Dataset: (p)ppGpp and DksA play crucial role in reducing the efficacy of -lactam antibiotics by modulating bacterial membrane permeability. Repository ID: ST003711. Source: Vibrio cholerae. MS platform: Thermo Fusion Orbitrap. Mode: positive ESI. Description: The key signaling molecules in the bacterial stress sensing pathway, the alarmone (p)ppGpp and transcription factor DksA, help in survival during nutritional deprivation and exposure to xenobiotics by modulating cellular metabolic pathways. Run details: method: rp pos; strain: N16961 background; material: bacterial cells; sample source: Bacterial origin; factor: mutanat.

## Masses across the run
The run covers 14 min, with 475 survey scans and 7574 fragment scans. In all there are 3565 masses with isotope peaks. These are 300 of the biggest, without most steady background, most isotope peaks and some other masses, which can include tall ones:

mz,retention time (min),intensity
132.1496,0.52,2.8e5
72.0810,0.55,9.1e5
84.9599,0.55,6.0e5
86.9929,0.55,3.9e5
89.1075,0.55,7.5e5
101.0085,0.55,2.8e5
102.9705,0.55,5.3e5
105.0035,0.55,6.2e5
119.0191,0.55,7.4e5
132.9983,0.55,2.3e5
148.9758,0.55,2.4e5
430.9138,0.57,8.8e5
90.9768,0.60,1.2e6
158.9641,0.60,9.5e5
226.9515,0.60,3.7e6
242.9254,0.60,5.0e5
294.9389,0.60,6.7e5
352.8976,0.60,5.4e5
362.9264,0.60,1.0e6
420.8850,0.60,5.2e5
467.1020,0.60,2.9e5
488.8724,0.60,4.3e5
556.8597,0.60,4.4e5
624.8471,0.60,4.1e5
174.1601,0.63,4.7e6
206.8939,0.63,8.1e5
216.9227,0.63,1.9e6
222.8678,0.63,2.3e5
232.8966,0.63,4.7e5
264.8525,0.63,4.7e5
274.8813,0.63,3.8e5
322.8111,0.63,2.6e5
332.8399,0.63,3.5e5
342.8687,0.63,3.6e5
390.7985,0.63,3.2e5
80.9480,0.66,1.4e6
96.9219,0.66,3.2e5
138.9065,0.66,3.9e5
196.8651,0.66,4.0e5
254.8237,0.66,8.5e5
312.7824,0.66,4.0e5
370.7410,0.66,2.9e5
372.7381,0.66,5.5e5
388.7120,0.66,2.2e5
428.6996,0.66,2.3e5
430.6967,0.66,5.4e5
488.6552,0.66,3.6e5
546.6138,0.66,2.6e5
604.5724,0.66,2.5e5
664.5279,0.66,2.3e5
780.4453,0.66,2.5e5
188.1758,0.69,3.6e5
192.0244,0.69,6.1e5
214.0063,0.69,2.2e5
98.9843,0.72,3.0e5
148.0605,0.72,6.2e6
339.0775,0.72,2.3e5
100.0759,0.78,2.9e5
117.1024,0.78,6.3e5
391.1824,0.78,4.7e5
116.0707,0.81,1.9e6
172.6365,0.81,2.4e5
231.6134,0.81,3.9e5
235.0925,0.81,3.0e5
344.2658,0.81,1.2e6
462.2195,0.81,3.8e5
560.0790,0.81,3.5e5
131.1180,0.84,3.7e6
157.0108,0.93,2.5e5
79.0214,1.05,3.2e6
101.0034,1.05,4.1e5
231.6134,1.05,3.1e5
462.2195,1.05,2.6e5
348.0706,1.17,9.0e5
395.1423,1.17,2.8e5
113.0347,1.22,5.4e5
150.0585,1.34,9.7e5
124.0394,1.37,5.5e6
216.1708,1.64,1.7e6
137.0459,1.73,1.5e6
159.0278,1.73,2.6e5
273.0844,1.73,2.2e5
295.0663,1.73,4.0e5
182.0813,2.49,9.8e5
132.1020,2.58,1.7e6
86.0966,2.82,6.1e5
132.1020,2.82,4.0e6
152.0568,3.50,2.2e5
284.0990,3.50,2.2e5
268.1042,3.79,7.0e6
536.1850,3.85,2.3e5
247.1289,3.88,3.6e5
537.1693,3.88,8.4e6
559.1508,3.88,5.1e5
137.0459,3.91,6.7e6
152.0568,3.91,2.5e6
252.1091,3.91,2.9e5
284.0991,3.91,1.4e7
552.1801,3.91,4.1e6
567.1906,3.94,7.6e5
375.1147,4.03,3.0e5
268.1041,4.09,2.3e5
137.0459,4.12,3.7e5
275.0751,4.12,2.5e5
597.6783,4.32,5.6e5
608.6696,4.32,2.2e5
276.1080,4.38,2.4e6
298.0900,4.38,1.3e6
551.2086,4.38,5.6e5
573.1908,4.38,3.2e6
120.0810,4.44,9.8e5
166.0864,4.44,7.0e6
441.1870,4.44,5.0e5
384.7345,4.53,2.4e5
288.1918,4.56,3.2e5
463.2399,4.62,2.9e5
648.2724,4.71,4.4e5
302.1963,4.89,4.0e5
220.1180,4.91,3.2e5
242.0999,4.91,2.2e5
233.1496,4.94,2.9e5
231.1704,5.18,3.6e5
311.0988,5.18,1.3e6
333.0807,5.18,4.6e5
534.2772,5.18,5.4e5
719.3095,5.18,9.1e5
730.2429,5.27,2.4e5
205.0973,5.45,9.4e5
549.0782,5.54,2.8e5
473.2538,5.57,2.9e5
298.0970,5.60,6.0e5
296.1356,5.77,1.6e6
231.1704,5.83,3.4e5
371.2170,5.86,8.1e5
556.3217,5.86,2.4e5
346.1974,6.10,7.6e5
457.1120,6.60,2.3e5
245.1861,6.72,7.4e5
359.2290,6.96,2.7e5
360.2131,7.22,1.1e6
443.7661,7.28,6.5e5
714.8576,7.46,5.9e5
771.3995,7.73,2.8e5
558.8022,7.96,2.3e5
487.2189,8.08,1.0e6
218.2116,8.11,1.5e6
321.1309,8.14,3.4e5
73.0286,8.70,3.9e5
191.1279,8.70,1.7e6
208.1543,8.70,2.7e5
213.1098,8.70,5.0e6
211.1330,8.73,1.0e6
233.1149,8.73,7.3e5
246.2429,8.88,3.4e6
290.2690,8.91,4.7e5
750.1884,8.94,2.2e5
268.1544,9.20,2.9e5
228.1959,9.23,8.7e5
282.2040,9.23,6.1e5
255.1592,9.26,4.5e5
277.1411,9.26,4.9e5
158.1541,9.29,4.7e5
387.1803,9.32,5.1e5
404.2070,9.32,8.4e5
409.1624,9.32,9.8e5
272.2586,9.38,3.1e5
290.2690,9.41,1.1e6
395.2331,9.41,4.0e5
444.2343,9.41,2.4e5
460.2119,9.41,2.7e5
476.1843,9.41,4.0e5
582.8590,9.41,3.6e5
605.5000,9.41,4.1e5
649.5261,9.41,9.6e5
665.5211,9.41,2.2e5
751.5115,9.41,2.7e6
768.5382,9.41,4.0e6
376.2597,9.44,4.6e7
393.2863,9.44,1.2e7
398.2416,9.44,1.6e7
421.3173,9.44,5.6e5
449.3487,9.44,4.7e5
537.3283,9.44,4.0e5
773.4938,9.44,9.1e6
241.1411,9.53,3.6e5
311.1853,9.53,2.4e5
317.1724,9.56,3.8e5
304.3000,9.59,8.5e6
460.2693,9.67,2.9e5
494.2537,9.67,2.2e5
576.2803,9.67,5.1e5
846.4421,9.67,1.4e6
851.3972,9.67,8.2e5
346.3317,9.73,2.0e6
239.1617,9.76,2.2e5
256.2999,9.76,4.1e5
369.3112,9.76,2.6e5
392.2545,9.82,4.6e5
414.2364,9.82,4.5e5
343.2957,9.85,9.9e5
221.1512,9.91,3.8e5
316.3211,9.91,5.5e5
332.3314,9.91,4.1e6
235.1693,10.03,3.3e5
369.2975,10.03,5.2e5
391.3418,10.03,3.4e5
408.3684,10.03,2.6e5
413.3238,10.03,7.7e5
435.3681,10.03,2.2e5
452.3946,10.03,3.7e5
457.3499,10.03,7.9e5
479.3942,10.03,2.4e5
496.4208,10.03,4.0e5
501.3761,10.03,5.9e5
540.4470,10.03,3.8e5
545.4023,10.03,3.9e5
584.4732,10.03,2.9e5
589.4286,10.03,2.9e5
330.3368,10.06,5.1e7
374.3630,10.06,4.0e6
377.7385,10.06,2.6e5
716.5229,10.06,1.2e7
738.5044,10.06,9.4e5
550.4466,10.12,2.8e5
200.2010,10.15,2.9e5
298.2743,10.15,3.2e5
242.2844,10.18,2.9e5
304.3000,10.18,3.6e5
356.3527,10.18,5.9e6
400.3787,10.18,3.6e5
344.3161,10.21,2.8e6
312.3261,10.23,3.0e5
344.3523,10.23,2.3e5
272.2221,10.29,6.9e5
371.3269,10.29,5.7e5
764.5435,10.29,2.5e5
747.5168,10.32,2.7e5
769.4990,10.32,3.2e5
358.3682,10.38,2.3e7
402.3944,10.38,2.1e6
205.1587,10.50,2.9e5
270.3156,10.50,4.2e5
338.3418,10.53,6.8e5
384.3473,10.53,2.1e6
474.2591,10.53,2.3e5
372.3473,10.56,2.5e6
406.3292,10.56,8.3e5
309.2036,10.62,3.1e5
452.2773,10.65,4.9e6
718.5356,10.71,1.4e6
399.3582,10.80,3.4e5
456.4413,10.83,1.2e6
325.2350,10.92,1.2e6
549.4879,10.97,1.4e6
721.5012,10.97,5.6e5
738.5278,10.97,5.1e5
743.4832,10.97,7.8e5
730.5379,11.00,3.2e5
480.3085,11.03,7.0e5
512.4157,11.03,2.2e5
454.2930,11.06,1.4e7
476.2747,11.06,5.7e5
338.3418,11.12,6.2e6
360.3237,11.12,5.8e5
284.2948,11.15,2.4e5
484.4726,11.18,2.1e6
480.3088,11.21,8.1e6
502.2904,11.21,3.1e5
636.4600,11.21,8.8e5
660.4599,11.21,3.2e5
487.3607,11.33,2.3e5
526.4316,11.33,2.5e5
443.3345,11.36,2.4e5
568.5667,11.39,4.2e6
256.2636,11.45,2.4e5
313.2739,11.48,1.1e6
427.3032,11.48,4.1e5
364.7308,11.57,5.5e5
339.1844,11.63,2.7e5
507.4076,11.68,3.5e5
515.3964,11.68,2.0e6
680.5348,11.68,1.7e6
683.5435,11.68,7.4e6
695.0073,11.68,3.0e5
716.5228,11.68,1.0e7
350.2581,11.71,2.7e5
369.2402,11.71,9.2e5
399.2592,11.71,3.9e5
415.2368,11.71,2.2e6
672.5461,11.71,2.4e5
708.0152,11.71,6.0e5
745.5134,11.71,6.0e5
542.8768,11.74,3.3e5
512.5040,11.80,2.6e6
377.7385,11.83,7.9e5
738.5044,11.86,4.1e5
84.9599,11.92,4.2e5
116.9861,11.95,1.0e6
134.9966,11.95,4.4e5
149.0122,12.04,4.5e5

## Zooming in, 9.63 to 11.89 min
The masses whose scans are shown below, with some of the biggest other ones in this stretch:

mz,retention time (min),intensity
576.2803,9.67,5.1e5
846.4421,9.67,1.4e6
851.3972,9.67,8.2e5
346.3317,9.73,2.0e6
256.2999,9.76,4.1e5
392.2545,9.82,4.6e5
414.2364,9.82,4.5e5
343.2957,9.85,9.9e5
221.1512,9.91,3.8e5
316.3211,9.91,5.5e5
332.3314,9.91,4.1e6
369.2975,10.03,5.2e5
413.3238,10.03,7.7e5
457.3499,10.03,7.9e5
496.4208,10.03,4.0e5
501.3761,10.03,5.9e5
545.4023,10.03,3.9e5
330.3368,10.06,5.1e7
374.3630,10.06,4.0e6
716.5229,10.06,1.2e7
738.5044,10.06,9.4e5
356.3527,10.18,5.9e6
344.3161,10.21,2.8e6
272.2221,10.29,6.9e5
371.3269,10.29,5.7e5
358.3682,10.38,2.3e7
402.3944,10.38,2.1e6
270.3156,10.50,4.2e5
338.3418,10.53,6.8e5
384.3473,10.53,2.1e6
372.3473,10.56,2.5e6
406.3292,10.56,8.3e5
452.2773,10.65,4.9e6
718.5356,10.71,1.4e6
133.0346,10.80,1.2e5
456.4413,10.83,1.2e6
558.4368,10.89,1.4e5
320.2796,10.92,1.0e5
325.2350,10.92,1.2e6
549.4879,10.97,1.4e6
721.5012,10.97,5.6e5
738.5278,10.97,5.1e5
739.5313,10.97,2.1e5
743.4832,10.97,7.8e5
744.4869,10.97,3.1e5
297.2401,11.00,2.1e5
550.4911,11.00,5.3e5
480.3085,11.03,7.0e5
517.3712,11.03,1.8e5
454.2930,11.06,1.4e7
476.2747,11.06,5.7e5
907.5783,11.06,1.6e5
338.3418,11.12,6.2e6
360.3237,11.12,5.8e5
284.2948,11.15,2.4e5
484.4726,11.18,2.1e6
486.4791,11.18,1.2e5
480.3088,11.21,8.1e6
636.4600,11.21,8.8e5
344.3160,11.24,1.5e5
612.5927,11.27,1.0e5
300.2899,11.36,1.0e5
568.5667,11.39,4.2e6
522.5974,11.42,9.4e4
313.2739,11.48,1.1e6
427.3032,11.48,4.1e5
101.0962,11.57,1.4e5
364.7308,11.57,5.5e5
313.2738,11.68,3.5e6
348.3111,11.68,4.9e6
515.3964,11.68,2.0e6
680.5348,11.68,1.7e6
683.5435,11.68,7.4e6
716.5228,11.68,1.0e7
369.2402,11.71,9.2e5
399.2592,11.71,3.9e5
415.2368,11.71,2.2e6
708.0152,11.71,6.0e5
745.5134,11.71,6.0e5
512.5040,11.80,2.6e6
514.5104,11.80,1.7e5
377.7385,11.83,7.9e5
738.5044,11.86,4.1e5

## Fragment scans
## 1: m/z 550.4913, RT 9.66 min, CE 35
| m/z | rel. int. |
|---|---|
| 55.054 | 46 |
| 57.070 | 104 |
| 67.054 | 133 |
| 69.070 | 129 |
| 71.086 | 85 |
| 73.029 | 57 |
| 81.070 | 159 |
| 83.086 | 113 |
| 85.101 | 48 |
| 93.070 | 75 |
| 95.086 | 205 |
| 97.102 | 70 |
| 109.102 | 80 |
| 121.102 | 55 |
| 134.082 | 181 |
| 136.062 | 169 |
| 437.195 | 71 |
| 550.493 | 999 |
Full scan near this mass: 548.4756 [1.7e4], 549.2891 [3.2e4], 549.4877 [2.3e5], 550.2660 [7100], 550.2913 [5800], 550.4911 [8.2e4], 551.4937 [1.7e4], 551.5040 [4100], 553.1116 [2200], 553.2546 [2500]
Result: Best ion formula, uncertain: C35H65O4+.

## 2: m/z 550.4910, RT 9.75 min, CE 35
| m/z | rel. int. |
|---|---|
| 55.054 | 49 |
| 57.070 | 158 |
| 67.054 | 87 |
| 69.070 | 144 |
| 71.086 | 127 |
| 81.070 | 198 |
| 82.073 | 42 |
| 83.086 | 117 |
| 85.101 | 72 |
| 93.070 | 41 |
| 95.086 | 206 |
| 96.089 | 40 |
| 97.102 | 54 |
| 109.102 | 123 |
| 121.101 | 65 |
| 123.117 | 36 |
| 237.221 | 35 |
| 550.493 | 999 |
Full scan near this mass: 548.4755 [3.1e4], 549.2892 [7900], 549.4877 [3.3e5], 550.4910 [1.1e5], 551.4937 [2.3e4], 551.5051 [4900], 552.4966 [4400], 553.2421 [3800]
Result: Best ion formula, uncertain: C35H65O4+.

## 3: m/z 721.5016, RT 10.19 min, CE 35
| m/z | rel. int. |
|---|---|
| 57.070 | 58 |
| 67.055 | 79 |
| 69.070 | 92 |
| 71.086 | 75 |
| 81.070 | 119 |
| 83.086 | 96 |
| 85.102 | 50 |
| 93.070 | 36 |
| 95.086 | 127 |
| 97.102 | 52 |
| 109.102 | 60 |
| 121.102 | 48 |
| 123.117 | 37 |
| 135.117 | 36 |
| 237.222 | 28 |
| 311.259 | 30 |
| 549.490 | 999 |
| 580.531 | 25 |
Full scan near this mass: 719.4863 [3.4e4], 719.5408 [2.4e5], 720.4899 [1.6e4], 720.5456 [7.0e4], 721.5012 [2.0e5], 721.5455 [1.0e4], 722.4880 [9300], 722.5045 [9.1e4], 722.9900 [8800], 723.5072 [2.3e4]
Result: Ion C38H74O10P+, likely [M+H]+ of C38H73O10P; structure open. Likely class: Glycerophospholipids.
Peak assignments: 549.490 C35H65O4+ (loss of C3H9O6P); 121.102 C9H13+; 109.102 C8H13+; 97.102 C7H13+; 95.086 C7H11+; 85.102 C6H13+; 83.086 C6H11+; 81.070 C6H9+; 71.086 C5H11+; 69.070 C5H9+; 67.055 C5H7+; 57.070 C4H9+

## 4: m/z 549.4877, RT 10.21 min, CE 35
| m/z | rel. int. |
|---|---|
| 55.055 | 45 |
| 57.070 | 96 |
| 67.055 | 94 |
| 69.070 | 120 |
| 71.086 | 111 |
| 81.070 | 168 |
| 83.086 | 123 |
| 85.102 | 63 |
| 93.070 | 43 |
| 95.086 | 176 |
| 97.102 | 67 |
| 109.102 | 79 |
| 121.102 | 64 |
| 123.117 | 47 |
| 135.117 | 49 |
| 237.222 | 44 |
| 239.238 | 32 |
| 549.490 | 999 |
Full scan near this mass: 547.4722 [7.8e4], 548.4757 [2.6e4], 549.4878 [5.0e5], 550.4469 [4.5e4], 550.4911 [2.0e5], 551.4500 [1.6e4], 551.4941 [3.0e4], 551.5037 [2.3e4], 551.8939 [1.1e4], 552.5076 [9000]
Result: The ion is C35H65O4+. Likely class: Glycerolipids.
Peak assignments: 549.490 precursor; 239.238 C16H31O+; 237.222 C16H29O+; 135.117 C10H15+; 123.117 C9H15+; 121.102 C9H13+; 109.102 C8H13+; 97.102 C7H13+; 95.086 C7H11+; 93.070 C7H9+; 85.102 C6H13+; 83.086 C6H11+; 81.070 C6H9+; 71.086 C5H11+; 69.070 C5H9+; 67.055 C5H7+; 57.070 C4H9+; 55.055 C4H7+

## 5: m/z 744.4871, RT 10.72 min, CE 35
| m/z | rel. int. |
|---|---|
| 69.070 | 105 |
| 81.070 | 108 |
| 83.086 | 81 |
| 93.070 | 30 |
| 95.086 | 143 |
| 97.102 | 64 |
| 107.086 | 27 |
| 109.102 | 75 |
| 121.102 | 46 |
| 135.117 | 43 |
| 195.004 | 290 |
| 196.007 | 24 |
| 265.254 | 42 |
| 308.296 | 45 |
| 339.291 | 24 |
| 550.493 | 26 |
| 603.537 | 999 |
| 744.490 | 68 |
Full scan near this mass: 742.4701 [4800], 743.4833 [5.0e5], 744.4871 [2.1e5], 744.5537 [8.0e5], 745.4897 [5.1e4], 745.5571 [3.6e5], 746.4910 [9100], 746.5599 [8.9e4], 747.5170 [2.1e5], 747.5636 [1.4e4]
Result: Best ion formula, uncertain: C38H73NaO10P+. The spectrum may be mixed.

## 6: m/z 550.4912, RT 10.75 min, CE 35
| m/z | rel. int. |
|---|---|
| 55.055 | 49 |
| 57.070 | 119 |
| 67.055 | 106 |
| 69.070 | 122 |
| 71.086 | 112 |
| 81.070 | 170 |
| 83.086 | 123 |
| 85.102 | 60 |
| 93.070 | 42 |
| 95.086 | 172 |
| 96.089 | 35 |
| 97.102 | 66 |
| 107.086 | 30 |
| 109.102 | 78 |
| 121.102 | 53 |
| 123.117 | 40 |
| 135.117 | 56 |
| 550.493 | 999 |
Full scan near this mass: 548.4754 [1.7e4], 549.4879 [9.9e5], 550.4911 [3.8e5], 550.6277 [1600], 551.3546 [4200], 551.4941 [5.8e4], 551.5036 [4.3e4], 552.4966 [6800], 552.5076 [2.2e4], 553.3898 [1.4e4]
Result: Best ion formula, uncertain: C35H65O4+.

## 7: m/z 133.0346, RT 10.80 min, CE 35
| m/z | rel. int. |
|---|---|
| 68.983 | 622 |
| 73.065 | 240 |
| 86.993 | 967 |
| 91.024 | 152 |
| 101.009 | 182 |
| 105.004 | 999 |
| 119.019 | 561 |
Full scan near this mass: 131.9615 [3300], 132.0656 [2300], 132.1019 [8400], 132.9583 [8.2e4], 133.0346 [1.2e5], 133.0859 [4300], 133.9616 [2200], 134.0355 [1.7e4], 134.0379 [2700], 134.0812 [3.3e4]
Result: Likely magnesium adduct ion: MgC3H9O4+.

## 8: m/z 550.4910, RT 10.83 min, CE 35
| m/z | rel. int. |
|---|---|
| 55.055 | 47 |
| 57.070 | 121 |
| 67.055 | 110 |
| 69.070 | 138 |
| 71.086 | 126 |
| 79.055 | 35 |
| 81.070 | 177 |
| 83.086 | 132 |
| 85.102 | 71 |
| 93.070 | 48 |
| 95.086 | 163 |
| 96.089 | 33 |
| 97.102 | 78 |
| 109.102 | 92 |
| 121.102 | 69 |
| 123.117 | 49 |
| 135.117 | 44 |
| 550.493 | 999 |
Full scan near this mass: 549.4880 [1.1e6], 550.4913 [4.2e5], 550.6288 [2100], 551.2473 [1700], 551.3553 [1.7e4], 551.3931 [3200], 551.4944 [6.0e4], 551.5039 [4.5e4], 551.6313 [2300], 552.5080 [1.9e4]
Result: Best ion formula, uncertain: C35H65O4+.

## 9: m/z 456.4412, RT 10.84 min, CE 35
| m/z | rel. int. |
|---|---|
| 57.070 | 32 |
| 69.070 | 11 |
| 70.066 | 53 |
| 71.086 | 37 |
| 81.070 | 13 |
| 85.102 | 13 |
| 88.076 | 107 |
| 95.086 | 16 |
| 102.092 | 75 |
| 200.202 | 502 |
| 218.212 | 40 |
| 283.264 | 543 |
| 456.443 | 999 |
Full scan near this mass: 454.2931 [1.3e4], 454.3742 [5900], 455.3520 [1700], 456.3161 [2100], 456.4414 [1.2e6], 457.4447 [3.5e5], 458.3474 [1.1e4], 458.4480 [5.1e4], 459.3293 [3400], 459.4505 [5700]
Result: Best ion formula, uncertain: C28H58NO3+.
Peak assignments: 456.443 precursor; 283.264 C18H35O2+ (loss of C10H23NO); 218.212 C12H28NO2+; 200.202 C12H26NO+; 71.086 C5H11+; 57.070 C4H9+

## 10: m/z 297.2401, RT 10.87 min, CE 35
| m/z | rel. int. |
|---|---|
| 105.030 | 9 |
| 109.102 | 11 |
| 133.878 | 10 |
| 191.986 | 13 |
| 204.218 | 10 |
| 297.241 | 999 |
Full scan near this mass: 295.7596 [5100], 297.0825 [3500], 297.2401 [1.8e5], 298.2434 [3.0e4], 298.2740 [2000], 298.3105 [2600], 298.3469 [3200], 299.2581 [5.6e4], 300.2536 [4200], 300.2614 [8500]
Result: The ion is C16H34NaO3+. This ion alone may not settle the call.

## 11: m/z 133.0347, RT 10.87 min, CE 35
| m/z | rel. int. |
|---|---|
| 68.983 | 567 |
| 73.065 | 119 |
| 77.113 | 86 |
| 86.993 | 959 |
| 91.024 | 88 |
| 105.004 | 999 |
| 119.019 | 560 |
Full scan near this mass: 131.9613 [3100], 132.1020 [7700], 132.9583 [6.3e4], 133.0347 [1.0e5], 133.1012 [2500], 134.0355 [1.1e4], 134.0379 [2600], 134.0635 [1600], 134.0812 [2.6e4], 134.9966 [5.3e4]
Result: Likely magnesium adduct ion: MgC3H9O4+.

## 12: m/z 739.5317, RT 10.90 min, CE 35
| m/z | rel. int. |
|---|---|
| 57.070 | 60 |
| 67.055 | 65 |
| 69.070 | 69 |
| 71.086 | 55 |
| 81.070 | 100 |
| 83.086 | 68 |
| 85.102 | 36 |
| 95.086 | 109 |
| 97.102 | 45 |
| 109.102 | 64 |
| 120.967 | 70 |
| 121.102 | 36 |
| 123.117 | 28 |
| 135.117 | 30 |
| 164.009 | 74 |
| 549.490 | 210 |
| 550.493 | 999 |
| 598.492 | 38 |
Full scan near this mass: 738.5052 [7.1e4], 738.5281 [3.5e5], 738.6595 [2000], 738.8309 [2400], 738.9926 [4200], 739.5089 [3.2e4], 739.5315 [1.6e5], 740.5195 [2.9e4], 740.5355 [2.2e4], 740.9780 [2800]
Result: The ion is C38H77NO10P+. What was isolated is the M+1 isotope of that ion.

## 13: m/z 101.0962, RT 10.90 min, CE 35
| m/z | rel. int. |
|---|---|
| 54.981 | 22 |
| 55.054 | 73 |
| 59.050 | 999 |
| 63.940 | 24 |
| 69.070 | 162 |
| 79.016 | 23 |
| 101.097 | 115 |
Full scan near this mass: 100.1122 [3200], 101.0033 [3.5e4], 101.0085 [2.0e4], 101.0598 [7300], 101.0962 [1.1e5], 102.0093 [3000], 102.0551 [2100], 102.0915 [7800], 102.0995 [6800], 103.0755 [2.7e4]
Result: [M+H]+ of C6H12O; best candidate, uncertain: Methyl isobutyl ketone, CC(=O)CC(C)C. Likely class: Organooxygen compounds.
Possible structures for C6H12O [M+H]+ (probability): Methyl isobutyl ketone, CC(=O)CC(C)C (67%); other (33%)
Peak assignments: 101.097 precursor; 69.070 C5H9+ (loss of CH4O); 59.050 C3H7O+ (loss of C3H6); 55.054 C4H7+ (loss of C2H6O)

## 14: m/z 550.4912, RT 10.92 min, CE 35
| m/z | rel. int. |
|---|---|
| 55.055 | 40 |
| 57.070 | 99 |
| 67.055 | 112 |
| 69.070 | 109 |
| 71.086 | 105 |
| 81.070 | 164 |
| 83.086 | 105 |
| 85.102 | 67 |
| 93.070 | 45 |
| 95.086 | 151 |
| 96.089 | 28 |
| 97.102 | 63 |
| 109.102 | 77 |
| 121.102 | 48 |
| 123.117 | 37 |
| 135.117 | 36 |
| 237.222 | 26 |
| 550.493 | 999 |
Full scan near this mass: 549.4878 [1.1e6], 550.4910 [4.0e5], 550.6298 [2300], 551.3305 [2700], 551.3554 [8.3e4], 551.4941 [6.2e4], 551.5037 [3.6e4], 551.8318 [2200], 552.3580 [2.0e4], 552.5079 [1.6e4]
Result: Best ion formula, uncertain: C35H65O4+.

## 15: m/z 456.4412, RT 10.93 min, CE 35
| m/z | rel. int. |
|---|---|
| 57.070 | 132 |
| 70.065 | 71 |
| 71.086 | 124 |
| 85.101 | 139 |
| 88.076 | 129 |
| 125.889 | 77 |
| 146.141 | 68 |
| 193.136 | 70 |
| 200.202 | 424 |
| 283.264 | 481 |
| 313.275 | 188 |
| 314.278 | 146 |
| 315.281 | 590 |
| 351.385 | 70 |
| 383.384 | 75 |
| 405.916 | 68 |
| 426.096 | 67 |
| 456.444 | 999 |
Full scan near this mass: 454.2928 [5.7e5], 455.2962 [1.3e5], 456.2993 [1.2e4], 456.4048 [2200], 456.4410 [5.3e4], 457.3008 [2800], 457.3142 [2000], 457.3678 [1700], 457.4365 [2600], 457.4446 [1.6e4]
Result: Best ion formula, uncertain: C28H58NO3+. A better scan would help confirm this.
Peak assignments: 456.444 precursor; 313.275 C19H37O3+ (loss of C9H21N); 283.264 C18H35O2+ (loss of C10H23NO); 200.202 C12H26NO+; 88.076 C4H10NO+; 85.101 C6H13+; 71.086 C5H11+; 70.065 C4H8N+; 57.070 C4H9+

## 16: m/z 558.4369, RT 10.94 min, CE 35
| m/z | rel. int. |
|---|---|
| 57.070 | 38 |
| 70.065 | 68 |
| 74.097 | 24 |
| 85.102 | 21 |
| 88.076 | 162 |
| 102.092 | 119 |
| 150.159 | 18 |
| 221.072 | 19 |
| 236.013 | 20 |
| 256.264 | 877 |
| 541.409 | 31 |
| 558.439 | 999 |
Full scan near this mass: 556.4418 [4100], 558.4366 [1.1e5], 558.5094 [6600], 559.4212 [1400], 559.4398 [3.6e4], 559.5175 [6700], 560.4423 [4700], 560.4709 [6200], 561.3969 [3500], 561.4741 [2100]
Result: Formula only (level 4): ion C31H60NO7+; adduct uncertain.
Peak assignments: 558.439 precursor; 256.264 C16H34NO+; 57.070 C4H9+

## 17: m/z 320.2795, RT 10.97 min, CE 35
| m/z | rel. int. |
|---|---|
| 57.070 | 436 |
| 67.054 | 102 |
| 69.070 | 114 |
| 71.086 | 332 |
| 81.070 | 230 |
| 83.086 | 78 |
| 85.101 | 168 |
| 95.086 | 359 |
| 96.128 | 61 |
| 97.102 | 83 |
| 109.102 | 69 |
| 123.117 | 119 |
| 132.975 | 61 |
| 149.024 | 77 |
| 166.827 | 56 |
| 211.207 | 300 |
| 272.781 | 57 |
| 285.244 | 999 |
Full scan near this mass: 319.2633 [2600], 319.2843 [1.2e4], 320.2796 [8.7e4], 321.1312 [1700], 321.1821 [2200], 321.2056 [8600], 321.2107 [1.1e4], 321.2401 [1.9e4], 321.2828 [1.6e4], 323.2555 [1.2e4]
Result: The ion is C17H38NO4+. Likely class: Glycerolipids.
Peak assignments: 285.244 C17H33O3+ (loss of H2O + NH3); 211.207 C14H27O+; 123.117 C9H15+; 109.102 C8H13+; 97.102 C7H13+; 95.086 C7H11+; 85.101 C6H13+; 83.086 C6H11+; 81.070 C6H9+; 71.086 C5H11+; 69.070 C5H9+; 67.054 C5H7+; 57.070 C4H9+

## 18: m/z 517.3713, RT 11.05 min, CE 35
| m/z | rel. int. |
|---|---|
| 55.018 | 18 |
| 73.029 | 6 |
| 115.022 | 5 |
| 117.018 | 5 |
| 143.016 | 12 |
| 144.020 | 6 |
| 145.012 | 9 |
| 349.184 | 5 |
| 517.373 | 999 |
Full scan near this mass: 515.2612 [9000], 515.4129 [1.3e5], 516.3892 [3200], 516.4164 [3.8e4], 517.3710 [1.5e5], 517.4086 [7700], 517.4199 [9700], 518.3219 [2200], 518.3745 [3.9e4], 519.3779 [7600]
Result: Ion C26H54NaO8+, likely [M+Na]+ of C26H54O8; structure open. Likely class: Organooxygen compounds. This ion alone may not settle the call.
Peak assignments: 517.373 precursor; 349.184 C14H30NaO8+ (loss of C12H24); 145.012 C3H6NaO5+; 73.029 C3H5O2+; 55.018 C3H3O+

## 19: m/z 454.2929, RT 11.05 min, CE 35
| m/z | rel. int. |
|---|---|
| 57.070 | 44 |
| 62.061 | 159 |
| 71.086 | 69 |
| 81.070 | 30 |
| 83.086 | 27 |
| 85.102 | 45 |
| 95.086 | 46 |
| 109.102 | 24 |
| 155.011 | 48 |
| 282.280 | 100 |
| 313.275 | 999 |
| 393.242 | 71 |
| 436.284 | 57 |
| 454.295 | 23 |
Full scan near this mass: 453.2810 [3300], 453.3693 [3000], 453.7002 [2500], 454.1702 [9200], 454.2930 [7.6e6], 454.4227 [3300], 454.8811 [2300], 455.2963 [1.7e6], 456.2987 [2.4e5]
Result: Fragments are those of a lysophosphatidylethanolamine. Mass fits LPE 16:0, C21H44NO7P, as [M+H]+.
Peak assignments: 454.295 precursor; 436.284 C21H43NO6P+ (loss of H2O); 393.242 C19H38O6P+ (loss of C2H7NO); 313.275 C19H37O3+ (loss of C2H8NO4P); 282.280 C18H36NO+ (loss of C3H9O6P); 155.011 C3H8O5P+; 95.086 C7H11+; 85.102 C6H13+; 71.086 C5H11+; 62.061 C2H8NO+; 57.070 C4H9+

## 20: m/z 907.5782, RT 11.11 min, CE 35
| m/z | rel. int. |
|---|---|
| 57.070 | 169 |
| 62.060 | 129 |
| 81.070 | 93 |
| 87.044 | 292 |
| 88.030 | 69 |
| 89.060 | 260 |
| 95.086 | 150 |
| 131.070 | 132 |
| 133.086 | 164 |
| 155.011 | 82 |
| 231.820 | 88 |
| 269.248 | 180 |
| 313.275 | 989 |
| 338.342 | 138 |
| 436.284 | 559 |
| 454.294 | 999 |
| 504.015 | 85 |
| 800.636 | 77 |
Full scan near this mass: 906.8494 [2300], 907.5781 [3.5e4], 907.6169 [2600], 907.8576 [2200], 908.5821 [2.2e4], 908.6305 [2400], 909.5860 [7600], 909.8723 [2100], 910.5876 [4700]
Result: Appears at about the same time as scan 19, and together they fit one molecule, C21H44NO7P, as [M+H]+ there and [2M+H]+ here. The ion is then C42H89N2O14P2+.
Peak assignments: 454.294 C21H45NO7P+; 436.284 C21H43NO6P+; 313.275 C19H37O3+; 155.011 C3H8O5P+; 133.086 C6H13O3+; 131.070 C6H11O3+; 95.086 C7H11+; 89.060 C4H9O2+; 87.044 C4H7O2+; 81.070 C6H9+; 62.060 C2H8NO+; 57.070 C4H9+

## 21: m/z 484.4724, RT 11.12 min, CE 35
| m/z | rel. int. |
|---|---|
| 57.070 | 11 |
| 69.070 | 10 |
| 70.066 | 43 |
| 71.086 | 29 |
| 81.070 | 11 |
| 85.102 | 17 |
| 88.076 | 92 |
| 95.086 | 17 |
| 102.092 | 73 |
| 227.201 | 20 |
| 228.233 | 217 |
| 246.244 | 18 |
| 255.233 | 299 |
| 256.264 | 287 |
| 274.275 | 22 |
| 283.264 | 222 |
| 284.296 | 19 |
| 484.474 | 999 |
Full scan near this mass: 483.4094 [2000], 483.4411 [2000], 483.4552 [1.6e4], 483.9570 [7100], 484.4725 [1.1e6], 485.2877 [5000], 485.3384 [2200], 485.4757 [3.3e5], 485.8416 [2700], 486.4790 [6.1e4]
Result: Best ion formula, uncertain: C30H62NO3+.
Peak assignments: 484.474 precursor; 284.296 C18H38NO+; 283.264 C18H35O2+; 274.275 C16H36NO2+; 256.264 C16H34NO+; 255.233 C16H31O2+; 246.244 C14H32NO2+; 228.233 C14H30NO+; 227.201 C14H27O2+; 102.092 C5H12NO+; 95.086 C7H11+; 88.076 C4H10NO+; 85.102 C6H13+; 71.086 C5H11+; 70.066 C4H8N+

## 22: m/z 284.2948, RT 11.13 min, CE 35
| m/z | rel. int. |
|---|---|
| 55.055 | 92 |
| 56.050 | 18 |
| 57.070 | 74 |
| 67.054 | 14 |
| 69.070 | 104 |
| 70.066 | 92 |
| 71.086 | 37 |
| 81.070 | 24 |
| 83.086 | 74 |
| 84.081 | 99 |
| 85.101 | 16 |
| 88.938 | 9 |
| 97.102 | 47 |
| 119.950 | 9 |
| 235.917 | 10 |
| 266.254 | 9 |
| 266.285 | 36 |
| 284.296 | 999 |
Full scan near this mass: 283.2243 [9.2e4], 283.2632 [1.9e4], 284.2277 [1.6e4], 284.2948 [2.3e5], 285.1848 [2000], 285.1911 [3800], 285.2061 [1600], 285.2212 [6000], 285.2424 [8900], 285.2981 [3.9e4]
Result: Ion C18H38NO+, likely [M+H]+ of C18H37NO; structure open.
Possible structures for C18H37NO [M+H]+ (probability): N-octadecylidenehydroxylamine, CCCCCCCCCCCCCCCCCC=NO (18%); other (82%)
Peak assignments: 284.296 precursor; 266.285 C18H36N+ (loss of H2O); 97.102 C7H13+ (loss of C11H25NO); 85.101 C6H13+ (loss of C12H25NO); 84.081 C5H10N+; 83.086 C6H11+; 81.070 C6H9+; 71.086 C5H11+; 70.066 C4H8N+; 69.070 C5H9+; 67.054 C5H7+; 57.070 C4H9+; 56.050 C3H6N+; 55.055 C4H7+

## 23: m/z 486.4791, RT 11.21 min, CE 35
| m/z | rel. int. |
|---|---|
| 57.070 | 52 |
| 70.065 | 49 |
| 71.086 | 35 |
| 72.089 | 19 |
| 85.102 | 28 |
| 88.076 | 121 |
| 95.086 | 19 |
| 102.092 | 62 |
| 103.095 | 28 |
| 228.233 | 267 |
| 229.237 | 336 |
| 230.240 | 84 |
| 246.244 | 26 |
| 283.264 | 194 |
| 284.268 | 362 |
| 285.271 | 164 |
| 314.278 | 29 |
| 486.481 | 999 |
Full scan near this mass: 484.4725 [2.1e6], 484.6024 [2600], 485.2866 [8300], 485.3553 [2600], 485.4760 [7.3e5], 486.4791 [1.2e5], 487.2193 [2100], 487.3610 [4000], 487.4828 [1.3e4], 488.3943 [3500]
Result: Best ion formula, uncertain: C30H62NO3+. What was isolated is the M+2 isotope of that ion.

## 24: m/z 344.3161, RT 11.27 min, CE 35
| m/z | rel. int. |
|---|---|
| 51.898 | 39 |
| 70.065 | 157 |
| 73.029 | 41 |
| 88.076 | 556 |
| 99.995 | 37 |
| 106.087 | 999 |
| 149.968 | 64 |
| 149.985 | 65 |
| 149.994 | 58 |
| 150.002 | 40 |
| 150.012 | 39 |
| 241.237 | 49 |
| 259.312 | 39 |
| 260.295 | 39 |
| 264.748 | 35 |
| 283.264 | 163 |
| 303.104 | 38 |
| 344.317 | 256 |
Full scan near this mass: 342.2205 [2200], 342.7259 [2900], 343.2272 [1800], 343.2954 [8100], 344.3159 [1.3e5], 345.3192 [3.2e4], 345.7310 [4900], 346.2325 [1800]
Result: Ion C20H42NO3+, likely [M+H]+ of C20H41NO3; structure open. Likely class: Fatty Acyls.
Possible structures for C20H41NO3 [M+H]+ (probability): N,N-bis(2-hydroxyethyl)hexadecanamide, CCCCCCCCCCCCCCCC(=O)N(CCO)CCO (53%); other (47%)
Peak assignments: 344.317 precursor; 283.264 C18H35O2+ (loss of C2H7NO); 106.087 C4H12NO2+; 88.076 C4H10NO+; 73.029 C3H5O2+; 70.065 C4H8N+

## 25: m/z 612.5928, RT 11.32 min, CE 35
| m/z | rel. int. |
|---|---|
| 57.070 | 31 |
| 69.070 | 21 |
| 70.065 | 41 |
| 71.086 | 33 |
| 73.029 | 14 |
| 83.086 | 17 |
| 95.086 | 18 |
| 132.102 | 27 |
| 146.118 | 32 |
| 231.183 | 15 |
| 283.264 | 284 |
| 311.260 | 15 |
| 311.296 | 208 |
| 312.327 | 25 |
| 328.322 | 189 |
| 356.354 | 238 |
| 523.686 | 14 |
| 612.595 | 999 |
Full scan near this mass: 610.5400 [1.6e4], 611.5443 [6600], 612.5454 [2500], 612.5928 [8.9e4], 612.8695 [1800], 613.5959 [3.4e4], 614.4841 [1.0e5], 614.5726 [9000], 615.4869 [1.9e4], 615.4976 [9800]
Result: Best ion formula, uncertain: C38H78NO4+.
Peak assignments: 612.595 precursor; 356.354 C22H46NO2+; 328.322 C20H42NO2+; 312.327 C20H42NO+; 311.296 C20H39O2+; 311.260 C19H35O3+; 283.264 C18H35O2+; 146.118 C7H16NO2+; 132.102 C6H14NO2+; 95.086 C7H11+; 83.086 C6H11+; 73.029 C3H5O2+; 71.086 C5H11+; 70.065 C4H8N+; 69.070 C5H9+; 57.070 C4H9+

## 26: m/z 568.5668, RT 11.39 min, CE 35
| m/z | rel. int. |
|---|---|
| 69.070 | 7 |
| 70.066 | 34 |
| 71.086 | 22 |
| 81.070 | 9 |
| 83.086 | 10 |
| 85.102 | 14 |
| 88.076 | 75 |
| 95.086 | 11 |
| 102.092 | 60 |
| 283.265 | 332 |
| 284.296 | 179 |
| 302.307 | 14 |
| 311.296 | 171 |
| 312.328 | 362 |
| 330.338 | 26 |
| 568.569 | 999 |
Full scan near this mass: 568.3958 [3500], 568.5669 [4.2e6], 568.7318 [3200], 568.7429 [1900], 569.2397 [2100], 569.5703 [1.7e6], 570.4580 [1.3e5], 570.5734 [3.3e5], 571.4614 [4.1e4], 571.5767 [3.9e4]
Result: The ion is C36H74NO3+. Likely class: Fatty Acyls.
Peak assignments: 568.569 precursor; 330.338 C20H44NO2+; 312.328 C20H42NO+; 311.296 C20H39O2+; 284.296 C18H38NO+; 283.265 C18H35O2+; 71.086 C5H11+

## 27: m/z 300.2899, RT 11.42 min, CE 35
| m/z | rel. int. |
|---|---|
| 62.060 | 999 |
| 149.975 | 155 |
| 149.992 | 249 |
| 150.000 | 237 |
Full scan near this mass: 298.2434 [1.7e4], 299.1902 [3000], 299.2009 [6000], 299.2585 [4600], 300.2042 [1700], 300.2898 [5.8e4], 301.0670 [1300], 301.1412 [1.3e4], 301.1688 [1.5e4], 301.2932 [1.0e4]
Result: [M+H]+ of C18H37NO2; probably Palmitoylethanolamide, CCCCCCCCCCCCCCCC(=O)NCCO or a near isomer. Likely class: Organonitrogen compounds.
Possible structures for C18H37NO2 [M+H]+ (probability): Palmitoylethanolamide, CCCCCCCCCCCCCCCC(=O)NCCO (19%); other (81%)
Peak assignments: 62.060 C2H8NO+

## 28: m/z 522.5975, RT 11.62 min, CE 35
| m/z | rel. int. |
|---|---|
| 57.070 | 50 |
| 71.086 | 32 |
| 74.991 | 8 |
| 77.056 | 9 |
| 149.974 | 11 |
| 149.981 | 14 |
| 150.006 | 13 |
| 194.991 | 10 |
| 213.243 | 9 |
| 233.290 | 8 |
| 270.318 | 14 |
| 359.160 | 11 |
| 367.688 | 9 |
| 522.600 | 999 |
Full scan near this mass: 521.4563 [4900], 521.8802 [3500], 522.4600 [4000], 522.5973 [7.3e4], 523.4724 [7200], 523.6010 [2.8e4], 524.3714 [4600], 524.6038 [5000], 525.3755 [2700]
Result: [M+H]+ of C36H75N; a weak lead is N,N-Didodecyl-1-dodecanamine, CCCCCCCCCCCCN(CCCCCCCCCCCC)CCCCCCCCCCCC or something close to it.

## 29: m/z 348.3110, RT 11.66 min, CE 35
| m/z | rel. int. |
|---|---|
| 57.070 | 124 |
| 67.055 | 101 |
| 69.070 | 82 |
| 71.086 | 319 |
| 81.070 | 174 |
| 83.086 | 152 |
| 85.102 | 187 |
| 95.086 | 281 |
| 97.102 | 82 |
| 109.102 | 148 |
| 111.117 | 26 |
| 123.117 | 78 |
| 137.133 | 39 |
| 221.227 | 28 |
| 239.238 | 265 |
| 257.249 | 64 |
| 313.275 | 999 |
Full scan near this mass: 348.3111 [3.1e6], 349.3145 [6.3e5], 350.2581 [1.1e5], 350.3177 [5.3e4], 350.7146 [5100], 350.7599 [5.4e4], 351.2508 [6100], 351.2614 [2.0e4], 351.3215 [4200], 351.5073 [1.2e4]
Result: MG 16:0, C19H38O4, [M+NH4]+ (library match). (monoacylglycerol).
Peak assignments: 313.275 C19H37O3+ (loss of H2O + NH3); 257.249 C16H33O2+ (loss of C3H9NO2); 239.238 C16H31O+; 137.133 C10H17+; 123.117 C9H15+; 111.117 C8H15+; 109.102 C8H13+; 97.102 C7H13+; 95.086 C7H11+; 85.102 C6H13+; 83.086 C6H11+; 81.070 C6H9+; 71.086 C5H11+

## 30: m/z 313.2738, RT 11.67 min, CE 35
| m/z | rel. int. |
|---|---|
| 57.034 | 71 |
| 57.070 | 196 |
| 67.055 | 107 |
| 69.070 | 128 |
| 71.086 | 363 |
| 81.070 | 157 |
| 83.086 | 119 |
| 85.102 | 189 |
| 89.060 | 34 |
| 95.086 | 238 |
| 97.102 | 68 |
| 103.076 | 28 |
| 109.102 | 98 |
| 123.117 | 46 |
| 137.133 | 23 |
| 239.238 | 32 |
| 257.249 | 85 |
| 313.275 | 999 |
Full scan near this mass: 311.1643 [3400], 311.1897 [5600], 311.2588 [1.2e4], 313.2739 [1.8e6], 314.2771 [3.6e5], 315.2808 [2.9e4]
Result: Comes out with scan 29, and the two masses fit one molecule, C19H38O4, as [M+NH4]+ there and [M+H-H2O]+ here. So this ion is probably C19H37O3+.
Peak assignments: 313.275 precursor; 257.249 C16H33O2+ (loss of C3H4O); 239.238 C16H31O+ (loss of C3H6O2); 137.133 C10H17+ (loss of C9H20O3); 123.117 C9H15+ (loss of C10H22O3); 109.102 C8H13+; 103.076 C5H11O2+; 97.102 C7H13+; 95.086 C7H11+; 85.102 C6H13+; 83.086 C6H11+; 81.070 C6H9+; 71.086 C5H11+; 69.070 C5H9+; 67.055 C5H7+; 57.070 C4H9+; 57.034 C3H5O+

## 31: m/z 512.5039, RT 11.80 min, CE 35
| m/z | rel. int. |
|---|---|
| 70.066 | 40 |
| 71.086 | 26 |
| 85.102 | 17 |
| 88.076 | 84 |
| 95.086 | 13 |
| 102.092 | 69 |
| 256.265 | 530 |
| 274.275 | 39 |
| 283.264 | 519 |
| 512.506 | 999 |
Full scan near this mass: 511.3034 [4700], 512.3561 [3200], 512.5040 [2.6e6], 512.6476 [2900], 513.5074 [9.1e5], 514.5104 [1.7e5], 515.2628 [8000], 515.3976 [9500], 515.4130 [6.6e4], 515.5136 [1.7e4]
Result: The ion is C32H66NO3+.
Peak assignments: 512.506 precursor; 283.264 C18H35O2+; 274.275 C16H36NO2+; 256.265 C16H34NO+; 102.092 C5H12NO+; 88.076 C4H10NO+; 71.086 C5H11+; 70.066 C4H8N+

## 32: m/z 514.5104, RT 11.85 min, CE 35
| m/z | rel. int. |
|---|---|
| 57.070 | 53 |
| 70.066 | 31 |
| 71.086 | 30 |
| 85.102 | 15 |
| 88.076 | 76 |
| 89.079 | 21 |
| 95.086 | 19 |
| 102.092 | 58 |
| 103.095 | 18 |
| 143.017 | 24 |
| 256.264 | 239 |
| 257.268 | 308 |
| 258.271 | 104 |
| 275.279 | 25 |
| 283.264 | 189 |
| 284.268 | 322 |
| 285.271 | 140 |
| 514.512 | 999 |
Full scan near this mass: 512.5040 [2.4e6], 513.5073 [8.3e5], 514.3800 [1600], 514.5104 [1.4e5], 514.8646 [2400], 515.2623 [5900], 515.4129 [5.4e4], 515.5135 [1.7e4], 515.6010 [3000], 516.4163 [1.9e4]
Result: Best ion formula, uncertain: C32H66NO3+. What was isolated is the M+2 isotope of that ion.

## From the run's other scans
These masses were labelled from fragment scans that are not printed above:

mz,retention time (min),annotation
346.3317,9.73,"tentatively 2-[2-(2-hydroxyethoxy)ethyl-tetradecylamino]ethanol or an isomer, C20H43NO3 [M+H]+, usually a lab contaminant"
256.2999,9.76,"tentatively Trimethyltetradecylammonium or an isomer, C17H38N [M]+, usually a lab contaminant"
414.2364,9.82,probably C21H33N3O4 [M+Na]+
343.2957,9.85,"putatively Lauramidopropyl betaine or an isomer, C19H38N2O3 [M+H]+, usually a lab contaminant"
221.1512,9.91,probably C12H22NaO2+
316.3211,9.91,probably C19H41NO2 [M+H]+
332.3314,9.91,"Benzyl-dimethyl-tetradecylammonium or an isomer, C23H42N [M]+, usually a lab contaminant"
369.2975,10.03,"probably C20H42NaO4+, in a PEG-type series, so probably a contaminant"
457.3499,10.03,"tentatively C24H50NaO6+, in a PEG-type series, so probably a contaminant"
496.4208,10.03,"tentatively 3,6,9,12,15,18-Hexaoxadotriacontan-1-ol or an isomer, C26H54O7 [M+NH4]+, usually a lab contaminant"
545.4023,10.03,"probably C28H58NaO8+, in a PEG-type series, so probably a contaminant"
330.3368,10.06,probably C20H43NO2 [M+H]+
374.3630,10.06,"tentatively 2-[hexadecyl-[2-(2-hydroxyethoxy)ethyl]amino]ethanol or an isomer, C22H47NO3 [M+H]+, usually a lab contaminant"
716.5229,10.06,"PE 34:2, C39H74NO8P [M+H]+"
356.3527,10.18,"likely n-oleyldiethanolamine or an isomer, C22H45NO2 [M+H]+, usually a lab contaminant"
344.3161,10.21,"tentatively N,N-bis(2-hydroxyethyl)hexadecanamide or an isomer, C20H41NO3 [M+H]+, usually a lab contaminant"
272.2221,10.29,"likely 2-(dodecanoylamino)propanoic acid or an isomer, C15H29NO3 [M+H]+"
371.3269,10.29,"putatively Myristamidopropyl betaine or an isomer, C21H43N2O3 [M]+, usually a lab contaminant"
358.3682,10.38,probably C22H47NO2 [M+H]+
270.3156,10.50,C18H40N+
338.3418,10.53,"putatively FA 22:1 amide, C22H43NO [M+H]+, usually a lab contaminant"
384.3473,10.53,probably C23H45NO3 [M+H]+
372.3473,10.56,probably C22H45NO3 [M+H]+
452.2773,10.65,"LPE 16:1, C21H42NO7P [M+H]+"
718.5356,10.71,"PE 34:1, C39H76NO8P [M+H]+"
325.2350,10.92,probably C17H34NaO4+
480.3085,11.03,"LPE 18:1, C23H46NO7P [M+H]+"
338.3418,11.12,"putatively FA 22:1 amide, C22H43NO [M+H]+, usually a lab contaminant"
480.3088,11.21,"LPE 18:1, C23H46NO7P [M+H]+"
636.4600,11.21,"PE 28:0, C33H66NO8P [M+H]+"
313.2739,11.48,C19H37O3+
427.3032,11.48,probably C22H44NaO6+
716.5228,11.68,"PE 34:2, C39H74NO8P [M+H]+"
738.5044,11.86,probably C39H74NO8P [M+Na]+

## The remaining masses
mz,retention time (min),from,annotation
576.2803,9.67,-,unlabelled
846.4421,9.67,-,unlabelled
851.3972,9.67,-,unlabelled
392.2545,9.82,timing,probably [M+H]+ of the molecule that gives 414.2364 (C21H33N3O4)
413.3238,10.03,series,"likely a PEG-type polymer or detergent, one of a series 44.026 Da apart in neutral mass"
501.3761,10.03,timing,"probably [M+Na]+ of the molecule that gives 496.4208 (tentatively 3,6,9,12,15,18-Hexaoxadotriacontan-1-ol or an isomer), usually a lab contaminant"
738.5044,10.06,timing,probably [M+Na]+ of the molecule that gives 716.5229 (PE 34:2)
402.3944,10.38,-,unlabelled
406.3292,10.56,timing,probably [M+Na]+ of the molecule that gives 384.3473 (C23H45NO3)
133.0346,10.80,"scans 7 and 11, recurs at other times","probably a magnesium adduct ion (perhaps background, or a peak's tail)"
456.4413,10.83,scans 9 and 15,tentatively C28H58NO3+
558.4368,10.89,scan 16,C31H60NO7+
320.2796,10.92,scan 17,C17H38NO4+
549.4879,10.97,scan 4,C35H65O4+
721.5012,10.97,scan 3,probably C38H73O10P [M+H]+
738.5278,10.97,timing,probably [M+NH4]+ of the molecule that gives 721.5012 (C38H73O10P)
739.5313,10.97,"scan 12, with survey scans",probably an isotope peak of 738.5278
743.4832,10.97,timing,probably [M+Na]+ of the molecule that gives 721.5012 (C38H73O10P)
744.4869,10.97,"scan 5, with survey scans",probably an isotope peak of 743.4832
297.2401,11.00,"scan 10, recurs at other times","probably C16H34NaO3+ (perhaps background, or a peak's tail)"
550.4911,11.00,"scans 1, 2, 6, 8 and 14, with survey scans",probably an isotope peak of 549.4879
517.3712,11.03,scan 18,"probably C26H54O8 [M+Na]+, in a PEG-type series, so probably a contaminant"
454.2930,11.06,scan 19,"LPE 16:0, C21H44NO7P [M+H]+"
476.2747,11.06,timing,probably [M+Na]+ of the molecule that gives 454.2930 (LPE 16:0)
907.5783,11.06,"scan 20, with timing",probably [2M+H]+ of the molecule that gives 454.2930 (LPE 16:0)
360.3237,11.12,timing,"probably [M+Na]+ of the molecule that gives 338.3418 (putatively FA 22:1 amide), usually a lab contaminant"
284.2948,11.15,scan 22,probably C18H37NO [M+H]+
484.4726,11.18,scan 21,tentatively C30H62NO3+
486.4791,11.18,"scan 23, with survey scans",probably an isotope peak of 484.4726
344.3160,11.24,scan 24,probably C20H41NO3 [M+H]+
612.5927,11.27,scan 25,tentatively C38H78NO4+
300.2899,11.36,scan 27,"likely Palmitoylethanolamide or an isomer, C18H37NO2 [M+H]+"
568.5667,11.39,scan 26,C36H74NO3+
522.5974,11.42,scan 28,"tentatively N,N-Didodecyl-1-dodecanamine or an isomer, C36H75N [M+H]+, usually a lab contaminant"
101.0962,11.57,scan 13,"tentatively Methyl isobutyl ketone, C6H12O [M+H]+, usually a lab contaminant"
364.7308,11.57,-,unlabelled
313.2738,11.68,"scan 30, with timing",probably [M+H-H2O]+ of the molecule that gives 348.3111 (putatively MG 16:0)
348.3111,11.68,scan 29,"putatively MG 16:0, C19H38O4 [M+NH4]+"
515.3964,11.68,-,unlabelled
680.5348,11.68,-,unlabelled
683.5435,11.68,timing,probably [2M+Na]+ of the molecule that gives 348.3111 (putatively MG 16:0)
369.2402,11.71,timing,probably [M+K]+ of the molecule that gives 348.3111 (putatively MG 16:0)
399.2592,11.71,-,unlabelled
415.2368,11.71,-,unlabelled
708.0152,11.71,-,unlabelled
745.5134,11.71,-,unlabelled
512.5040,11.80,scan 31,C32H66NO3+
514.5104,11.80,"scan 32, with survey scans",probably an isotope peak of 512.5040
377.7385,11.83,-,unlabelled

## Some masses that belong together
- At 9.82 min, 2 masses probably come from one molecule, C21H33N3O4: 414.2364 [M+Na]+ and 392.2545 [M+H]+.
- At 10.03 min, 2 masses probably come from one molecule, tentatively 3,6,9,12,15,18-Hexaoxadotriacontan-1-ol or an isomer (C26H54O7), usually a lab contaminant: 496.4208 [M+NH4]+ and 501.3761 [M+Na]+.
- At 10.06 min, 2 masses probably come from one molecule, PE 34:2 (C39H74NO8P): 716.5229 [M+H]+ and 738.5044 [M+Na]+.
- At 10.53 min, 2 masses probably come from one molecule, C23H45NO3: 384.3473 [M+H]+ and 406.3292 [M+Na]+.
- At 10.97 min, 3 masses probably come from one molecule, C38H73O10P: 721.5012 [M+H]+, 743.4832 [M+Na]+ and 738.5278 [M+NH4]+.
- At 11.06 min, 3 masses probably come from one molecule, LPE 16:0 (C21H44NO7P): 454.2930 [M+H]+, 476.2747 [M+Na]+ and 907.5783 [2M+H]+.
- At 11.12 min, 2 masses probably come from one molecule, putatively FA 22:1 amide (C22H43NO), usually a lab contaminant: 338.3418 [M+H]+ and 360.3237 [M+Na]+.
- At 11.68 min, 4 masses probably come from one molecule, putatively MG 16:0 (C19H38O4): 348.3111 [M+NH4]+, 369.2402 [M+K]+, 313.2738 [M+H-H2O]+ and 683.5435 [2M+Na]+.